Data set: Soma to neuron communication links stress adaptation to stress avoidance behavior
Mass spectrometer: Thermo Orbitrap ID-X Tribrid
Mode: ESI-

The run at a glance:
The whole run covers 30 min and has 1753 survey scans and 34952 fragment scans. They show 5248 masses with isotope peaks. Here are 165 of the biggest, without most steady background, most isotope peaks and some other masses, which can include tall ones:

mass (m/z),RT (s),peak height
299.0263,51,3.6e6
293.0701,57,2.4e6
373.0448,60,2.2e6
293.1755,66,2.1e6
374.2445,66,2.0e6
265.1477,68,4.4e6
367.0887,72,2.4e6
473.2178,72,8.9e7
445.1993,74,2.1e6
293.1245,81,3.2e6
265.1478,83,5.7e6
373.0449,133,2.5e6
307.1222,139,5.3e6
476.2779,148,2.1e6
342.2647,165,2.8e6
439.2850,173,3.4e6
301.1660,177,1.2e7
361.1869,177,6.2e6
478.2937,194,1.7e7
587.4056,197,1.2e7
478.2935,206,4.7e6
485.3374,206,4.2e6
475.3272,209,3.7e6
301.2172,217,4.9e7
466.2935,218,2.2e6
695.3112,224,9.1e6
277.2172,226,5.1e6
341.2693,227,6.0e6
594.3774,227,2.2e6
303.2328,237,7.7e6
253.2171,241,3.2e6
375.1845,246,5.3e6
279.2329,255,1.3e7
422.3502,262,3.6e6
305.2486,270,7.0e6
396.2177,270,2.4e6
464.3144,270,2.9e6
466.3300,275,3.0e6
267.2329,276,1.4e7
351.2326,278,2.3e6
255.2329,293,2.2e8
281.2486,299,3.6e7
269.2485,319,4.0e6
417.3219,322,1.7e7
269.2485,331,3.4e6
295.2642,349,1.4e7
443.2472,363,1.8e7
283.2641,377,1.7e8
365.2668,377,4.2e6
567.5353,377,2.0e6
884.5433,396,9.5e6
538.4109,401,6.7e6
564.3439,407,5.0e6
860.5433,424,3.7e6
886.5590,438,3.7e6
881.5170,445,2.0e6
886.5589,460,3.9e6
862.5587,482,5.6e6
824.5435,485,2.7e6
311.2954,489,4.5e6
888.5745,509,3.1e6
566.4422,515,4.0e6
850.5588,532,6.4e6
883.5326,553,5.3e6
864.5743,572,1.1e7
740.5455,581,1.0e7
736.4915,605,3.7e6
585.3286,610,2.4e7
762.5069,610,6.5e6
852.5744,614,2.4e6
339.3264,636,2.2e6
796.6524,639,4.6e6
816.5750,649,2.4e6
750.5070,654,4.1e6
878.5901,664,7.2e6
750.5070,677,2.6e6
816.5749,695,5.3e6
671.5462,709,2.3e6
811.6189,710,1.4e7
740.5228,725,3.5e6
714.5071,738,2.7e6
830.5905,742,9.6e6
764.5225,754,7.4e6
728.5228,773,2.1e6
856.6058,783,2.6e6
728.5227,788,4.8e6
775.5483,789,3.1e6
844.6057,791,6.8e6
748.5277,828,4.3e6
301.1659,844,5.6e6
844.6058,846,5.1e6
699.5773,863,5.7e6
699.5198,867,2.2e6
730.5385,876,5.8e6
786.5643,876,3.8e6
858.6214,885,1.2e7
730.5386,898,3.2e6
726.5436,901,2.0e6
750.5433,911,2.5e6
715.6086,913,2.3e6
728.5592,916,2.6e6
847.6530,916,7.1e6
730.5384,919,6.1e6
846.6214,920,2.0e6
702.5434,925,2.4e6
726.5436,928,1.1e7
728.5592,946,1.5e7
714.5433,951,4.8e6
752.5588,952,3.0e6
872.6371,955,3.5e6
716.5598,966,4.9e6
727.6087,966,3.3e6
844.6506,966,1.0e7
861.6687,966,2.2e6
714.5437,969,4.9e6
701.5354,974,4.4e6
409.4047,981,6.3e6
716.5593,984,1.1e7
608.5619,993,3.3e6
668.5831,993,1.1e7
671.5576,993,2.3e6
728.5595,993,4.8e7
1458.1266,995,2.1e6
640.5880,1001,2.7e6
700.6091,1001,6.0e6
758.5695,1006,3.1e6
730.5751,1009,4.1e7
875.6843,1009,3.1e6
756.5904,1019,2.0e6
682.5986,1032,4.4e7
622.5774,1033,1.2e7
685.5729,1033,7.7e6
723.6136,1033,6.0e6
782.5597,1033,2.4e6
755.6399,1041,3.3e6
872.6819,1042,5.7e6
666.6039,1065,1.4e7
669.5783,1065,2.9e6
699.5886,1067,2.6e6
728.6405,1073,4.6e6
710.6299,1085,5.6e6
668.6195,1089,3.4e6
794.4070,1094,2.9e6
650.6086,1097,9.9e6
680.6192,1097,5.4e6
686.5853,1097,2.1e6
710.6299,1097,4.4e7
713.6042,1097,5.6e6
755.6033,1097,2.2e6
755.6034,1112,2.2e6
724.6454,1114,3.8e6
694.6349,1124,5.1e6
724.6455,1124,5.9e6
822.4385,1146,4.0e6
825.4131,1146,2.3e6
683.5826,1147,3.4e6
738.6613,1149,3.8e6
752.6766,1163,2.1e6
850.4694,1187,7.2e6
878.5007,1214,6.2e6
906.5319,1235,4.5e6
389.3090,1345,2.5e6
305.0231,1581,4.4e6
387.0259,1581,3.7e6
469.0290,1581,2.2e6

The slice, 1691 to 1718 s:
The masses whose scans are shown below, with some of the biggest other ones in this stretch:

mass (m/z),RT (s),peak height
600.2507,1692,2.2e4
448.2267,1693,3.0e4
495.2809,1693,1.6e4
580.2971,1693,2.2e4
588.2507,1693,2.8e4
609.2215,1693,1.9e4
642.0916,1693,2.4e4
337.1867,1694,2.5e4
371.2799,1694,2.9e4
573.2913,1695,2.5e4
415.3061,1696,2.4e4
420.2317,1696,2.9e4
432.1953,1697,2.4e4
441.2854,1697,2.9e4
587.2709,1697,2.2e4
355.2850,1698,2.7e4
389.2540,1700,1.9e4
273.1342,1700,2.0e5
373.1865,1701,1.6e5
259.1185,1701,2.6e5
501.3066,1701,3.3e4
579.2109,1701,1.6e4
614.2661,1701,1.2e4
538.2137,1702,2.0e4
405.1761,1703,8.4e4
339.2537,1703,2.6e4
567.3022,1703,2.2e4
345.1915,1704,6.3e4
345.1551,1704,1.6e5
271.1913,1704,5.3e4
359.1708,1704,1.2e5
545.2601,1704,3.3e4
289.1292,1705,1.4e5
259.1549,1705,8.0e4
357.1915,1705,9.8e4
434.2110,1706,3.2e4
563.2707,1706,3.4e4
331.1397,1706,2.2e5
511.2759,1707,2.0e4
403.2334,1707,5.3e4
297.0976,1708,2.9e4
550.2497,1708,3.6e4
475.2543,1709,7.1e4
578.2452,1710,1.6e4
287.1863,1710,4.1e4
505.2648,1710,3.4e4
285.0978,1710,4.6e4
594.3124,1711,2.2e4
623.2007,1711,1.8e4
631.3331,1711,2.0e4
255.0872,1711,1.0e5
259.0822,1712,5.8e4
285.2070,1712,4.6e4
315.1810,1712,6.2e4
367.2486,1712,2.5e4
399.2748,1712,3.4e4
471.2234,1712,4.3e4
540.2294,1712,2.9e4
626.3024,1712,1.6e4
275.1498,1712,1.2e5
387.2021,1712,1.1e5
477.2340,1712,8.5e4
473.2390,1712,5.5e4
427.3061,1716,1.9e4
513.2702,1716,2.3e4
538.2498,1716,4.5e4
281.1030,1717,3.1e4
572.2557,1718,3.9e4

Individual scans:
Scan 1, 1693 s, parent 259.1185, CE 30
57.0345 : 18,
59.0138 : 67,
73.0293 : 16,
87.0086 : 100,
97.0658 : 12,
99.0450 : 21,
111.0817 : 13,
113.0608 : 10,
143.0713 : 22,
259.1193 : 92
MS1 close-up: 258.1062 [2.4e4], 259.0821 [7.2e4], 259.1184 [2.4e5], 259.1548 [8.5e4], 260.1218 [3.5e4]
Ion formula C12H19O6-; adduct and structure open. Confidence 1.00.

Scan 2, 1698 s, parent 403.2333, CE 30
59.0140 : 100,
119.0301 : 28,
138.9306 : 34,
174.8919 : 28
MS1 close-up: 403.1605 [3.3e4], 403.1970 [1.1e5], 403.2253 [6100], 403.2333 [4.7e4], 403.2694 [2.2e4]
Ion formula C20H35O8-; adduct and structure open. Confidence 0.91.

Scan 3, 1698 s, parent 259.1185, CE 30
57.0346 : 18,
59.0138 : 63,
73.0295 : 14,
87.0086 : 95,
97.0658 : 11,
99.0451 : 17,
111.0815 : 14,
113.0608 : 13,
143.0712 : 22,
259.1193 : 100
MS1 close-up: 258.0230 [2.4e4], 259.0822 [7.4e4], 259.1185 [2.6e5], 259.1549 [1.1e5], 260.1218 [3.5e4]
Ion formula C12H19O6-; adduct and structure open. Confidence 0.99.

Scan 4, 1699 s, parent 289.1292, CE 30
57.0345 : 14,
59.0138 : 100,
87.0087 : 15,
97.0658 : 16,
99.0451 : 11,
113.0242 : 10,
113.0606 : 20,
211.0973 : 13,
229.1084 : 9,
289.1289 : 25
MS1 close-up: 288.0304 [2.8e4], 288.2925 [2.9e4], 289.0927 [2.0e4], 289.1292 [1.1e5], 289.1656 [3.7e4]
Ion formula C13H21O7-; adduct and structure open. Confidence 1.00.

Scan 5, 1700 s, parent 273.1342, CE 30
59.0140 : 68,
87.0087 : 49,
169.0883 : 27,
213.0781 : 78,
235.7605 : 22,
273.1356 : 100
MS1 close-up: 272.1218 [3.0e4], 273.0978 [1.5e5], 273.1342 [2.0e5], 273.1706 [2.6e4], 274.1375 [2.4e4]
Ion formula C13H21O6-; adduct and structure open. This scan alone may not settle the call.

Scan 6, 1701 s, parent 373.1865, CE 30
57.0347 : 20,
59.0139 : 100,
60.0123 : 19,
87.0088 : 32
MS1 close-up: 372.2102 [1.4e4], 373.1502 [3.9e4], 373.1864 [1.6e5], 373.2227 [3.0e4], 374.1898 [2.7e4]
Ion formula C18H29O8-; adduct and structure open. Confidence 0.97.

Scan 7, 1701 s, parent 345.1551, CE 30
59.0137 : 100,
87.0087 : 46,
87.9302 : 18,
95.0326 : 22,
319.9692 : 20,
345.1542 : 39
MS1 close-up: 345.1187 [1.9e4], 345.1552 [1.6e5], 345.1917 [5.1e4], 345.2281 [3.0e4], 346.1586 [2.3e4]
Ion formula C16H25O8-; adduct and structure open. Confidence 0.90.

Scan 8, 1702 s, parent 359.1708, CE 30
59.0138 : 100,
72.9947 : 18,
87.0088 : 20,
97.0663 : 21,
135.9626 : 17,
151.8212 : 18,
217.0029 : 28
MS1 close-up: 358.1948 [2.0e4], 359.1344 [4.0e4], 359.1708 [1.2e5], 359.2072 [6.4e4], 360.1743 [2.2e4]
Ion formula C17H27O8-; adduct and structure open. Confidence 0.97.

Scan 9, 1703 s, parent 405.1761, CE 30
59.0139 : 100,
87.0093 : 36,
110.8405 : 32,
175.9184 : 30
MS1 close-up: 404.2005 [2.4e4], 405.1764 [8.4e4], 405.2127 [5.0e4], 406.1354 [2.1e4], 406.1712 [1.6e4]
Ion formula C18H29O10-; adduct and structure open. Confidence 0.97.

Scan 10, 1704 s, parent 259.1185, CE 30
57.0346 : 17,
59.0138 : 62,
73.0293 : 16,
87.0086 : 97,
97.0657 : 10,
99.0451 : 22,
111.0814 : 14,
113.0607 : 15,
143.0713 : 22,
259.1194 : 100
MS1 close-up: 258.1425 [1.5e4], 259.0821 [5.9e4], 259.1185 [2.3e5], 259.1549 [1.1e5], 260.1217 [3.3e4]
Ion formula C12H19O6-; adduct and structure open. Confidence 1.00.

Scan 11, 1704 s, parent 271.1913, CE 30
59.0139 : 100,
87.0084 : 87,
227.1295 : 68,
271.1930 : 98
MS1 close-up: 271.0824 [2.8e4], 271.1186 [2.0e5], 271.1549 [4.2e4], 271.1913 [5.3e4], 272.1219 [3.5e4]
Ion formula C15H27O4-; adduct and structure open. Confidence 1.00.

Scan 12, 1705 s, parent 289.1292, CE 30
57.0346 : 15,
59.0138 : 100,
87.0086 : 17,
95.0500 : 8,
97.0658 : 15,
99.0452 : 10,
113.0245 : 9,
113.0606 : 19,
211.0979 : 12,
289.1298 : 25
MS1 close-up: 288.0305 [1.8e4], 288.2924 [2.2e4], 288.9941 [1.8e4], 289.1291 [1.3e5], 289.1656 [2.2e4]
Ion formula C13H21O7-; adduct and structure open. Confidence 1.00.

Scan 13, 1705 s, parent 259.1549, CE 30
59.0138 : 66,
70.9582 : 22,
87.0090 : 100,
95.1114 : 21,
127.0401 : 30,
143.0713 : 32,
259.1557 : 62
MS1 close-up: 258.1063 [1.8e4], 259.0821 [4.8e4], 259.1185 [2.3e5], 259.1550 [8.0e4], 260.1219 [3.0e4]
Ion formula C13H23O5-; adduct and structure open. Confidence 0.99.

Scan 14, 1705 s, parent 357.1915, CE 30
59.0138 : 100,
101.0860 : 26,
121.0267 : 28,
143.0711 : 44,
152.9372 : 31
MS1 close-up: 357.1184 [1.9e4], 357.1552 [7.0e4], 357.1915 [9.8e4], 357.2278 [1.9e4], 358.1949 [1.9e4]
Ion formula C18H29O7-; adduct and structure open. Confidence 0.95.

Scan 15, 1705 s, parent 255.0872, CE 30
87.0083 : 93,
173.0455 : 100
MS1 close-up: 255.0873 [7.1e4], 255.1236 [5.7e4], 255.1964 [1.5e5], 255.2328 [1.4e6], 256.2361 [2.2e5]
Ion formula C12H15O6-; adduct and structure open. Confidence 0.97.

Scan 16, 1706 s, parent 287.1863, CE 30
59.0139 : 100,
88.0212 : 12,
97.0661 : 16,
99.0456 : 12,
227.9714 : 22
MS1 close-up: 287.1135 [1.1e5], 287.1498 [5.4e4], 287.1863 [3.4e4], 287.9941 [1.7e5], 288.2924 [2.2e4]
Ion formula C15H27O5-; adduct and structure open. Confidence 0.95.

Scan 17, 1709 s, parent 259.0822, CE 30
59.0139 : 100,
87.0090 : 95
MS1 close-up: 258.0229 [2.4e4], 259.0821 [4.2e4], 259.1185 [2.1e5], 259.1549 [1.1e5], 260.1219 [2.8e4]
Ion formula C11H15O7-; adduct and structure open. Confidence 0.99.

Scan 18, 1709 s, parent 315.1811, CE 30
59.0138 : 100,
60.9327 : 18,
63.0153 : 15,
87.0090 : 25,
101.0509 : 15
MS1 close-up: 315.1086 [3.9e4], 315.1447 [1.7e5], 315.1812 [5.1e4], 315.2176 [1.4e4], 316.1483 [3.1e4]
Ion formula C16H27O6-; adduct and structure open. Confidence 0.93.

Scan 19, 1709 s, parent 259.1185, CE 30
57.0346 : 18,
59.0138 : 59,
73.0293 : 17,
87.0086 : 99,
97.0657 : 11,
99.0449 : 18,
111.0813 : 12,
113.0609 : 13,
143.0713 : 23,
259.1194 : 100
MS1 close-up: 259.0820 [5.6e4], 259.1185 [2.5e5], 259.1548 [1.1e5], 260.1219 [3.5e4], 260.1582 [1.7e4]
Ion formula C12H19O6-; adduct and structure open. Confidence 0.99.

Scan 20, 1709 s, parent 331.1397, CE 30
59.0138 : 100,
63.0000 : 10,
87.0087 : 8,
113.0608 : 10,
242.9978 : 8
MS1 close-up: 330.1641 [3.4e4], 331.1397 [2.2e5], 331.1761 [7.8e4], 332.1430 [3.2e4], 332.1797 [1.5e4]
Ion formula C15H23O8-; adduct and structure open. Confidence 0.91.

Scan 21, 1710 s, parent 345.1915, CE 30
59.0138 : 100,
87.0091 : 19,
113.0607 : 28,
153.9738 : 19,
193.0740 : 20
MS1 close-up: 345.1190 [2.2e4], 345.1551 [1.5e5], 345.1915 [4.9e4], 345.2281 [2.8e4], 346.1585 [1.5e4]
Ion formula probably C17H29O7-. Confidence 0.68. The spectrum may be mixed.

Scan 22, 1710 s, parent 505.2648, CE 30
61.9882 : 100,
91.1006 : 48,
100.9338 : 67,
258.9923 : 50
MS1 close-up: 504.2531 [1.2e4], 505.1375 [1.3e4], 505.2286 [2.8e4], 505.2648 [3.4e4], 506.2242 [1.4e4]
Ion formula probably C24H41O11-. Another ion of the same compound would help confirm this. Much of the strong signal is not assigned to this ion. The spectrum may be mixed.

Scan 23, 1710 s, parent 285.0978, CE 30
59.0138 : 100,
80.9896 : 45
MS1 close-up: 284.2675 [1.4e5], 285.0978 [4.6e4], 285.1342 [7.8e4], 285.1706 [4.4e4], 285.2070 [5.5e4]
Ion formula probably C13H17O7-. This scan alone may not settle the call. Confidence 0.87. The spectrum may be mixed.

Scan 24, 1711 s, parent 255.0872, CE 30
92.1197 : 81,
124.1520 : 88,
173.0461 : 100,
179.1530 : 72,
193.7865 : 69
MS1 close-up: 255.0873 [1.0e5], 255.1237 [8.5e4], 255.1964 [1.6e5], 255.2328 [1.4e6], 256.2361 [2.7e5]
Ion formula probably C12H15O6-. This scan alone may not settle the call. The spectrum may be mixed.

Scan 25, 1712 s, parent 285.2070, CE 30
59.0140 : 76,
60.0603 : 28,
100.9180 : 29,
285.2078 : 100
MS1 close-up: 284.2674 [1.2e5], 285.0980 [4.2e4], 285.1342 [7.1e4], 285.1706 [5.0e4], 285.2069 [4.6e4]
Ion formula C16H29O4-; adduct and structure open. Confidence 0.94.

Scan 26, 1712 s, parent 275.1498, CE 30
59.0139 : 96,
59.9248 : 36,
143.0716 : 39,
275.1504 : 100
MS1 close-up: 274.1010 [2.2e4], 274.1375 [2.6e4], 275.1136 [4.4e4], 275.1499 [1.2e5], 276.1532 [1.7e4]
Ion formula C13H23O6-; adduct and structure open. Confidence 0.95.

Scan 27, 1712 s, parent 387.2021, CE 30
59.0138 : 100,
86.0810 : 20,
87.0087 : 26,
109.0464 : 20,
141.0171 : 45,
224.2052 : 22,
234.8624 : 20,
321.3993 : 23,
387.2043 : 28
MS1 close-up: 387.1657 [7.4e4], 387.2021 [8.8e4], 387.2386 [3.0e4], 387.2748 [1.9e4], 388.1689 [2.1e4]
Ion formula probably C19H31O8-. This scan alone may not settle the call. The spectrum may be mixed.

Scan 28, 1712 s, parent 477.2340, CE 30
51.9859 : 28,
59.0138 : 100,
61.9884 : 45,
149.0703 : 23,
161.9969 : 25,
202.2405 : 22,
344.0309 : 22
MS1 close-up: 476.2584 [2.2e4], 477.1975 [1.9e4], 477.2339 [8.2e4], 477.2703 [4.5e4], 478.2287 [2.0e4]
Ion formula probably C22H37O11-. This scan alone may not settle the call. Much of the strong signal is not assigned to this ion.

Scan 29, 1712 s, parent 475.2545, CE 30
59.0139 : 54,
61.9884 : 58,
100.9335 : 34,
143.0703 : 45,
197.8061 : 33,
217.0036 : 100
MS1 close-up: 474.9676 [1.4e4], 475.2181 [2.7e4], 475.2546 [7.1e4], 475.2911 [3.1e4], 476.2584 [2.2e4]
Ion formula probably C23H39O10-. Another ion of the same compound would help confirm this. Much of the strong signal is not assigned to this ion. The spectrum may be mixed.

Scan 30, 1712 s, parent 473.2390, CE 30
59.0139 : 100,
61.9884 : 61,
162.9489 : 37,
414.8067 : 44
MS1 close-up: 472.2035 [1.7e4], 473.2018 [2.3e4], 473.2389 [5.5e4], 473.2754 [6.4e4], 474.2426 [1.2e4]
Ion formula probably C23H37O10-. This scan alone may not settle the call. Much of the strong signal is not assigned to this ion. The spectrum may be mixed.

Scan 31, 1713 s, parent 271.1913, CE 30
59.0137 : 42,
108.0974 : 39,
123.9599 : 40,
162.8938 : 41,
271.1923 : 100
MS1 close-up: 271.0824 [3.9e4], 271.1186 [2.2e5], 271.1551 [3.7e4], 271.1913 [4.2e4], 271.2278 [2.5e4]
Ion formula probably C15H27O4-. The spectrum may be mixed.

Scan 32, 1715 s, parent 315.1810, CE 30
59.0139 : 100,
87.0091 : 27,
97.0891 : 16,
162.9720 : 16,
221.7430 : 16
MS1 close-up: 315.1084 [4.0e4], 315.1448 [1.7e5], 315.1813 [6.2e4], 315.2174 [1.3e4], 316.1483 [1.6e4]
Ion formula C16H27O6-; adduct and structure open. Confidence 0.94.

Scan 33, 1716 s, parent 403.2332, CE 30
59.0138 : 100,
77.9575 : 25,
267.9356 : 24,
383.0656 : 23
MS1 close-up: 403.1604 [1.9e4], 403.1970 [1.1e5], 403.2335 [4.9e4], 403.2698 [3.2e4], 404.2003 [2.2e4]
Ion formula C20H35O8-; adduct and structure open. Confidence 0.93.

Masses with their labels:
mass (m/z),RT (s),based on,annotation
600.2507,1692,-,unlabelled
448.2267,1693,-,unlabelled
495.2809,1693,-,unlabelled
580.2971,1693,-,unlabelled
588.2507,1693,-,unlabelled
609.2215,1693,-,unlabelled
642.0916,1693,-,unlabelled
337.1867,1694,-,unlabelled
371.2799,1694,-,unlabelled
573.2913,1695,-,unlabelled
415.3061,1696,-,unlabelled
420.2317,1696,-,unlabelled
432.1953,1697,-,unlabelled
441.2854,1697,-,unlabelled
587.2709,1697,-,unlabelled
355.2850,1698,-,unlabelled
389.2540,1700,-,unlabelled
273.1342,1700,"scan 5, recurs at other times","probably C13H21O6- (perhaps background, or a peak's tail)"
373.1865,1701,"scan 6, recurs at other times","C18H29O8- (perhaps background, or a peak's tail)"
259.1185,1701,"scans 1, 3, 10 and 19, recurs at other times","C12H19O6- (perhaps background, or a peak's tail)"
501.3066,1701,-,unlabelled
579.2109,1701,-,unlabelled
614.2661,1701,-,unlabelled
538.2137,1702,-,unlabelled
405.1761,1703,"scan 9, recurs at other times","C18H29O10- (perhaps background, or a peak's tail)"
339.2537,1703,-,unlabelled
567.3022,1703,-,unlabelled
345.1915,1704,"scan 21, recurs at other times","tentatively C17H29O7- (the spectrum may be mixed) (perhaps background, or a peak's tail)"
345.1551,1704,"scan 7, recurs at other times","C16H25O8- (perhaps background, or a peak's tail)"
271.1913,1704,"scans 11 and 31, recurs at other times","C15H27O4- (perhaps background, or a peak's tail)"
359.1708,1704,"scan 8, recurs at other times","C17H27O8- (perhaps background, or a peak's tail)"
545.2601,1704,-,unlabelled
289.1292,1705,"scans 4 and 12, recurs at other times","C13H21O7- (perhaps background, or a peak's tail)"
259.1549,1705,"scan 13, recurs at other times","C13H23O5- (perhaps background, or a peak's tail)"
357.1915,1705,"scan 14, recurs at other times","C18H29O7- (perhaps background, or a peak's tail)"
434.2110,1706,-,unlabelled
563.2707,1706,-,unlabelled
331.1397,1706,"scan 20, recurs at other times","C15H23O8- (perhaps background, or a peak's tail)"
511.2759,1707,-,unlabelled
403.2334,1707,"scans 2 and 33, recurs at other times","C20H35O8- (perhaps background, or a peak's tail)"
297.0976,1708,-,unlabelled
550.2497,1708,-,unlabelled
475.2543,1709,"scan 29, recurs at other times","tentatively C23H39O10- (the spectrum may be mixed) (perhaps background, or a peak's tail)"
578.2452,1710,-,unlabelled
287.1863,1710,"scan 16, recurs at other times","C15H27O5- (perhaps background, or a peak's tail)"
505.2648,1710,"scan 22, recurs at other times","tentatively C24H41O11- (the spectrum may be mixed) (perhaps background, or a peak's tail)"
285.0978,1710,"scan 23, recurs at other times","tentatively C13H17O7- (the spectrum may be mixed) (perhaps background, or a peak's tail)"
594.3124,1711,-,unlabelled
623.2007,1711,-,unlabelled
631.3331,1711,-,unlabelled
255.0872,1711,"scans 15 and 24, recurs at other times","C12H15O6- (perhaps background, or a peak's tail)"
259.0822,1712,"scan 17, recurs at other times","C11H15O7- (perhaps background, or a peak's tail)"
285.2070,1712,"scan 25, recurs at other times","C16H29O4- (perhaps background, or a peak's tail)"
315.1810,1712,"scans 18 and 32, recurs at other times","C16H27O6- (perhaps background, or a peak's tail)"
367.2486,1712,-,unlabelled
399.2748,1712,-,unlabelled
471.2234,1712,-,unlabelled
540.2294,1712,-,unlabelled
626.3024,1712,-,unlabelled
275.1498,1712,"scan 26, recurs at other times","C13H23O6- (perhaps background, or a peak's tail)"
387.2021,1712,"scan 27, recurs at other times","tentatively C19H31O8- (the spectrum may be mixed) (perhaps background, or a peak's tail)"
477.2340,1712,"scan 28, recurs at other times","tentatively C22H37O11- (the spectrum may be mixed) (perhaps background, or a peak's tail)"
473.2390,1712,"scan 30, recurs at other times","tentatively C23H37O10- (the spectrum may be mixed) (perhaps background, or a peak's tail)"
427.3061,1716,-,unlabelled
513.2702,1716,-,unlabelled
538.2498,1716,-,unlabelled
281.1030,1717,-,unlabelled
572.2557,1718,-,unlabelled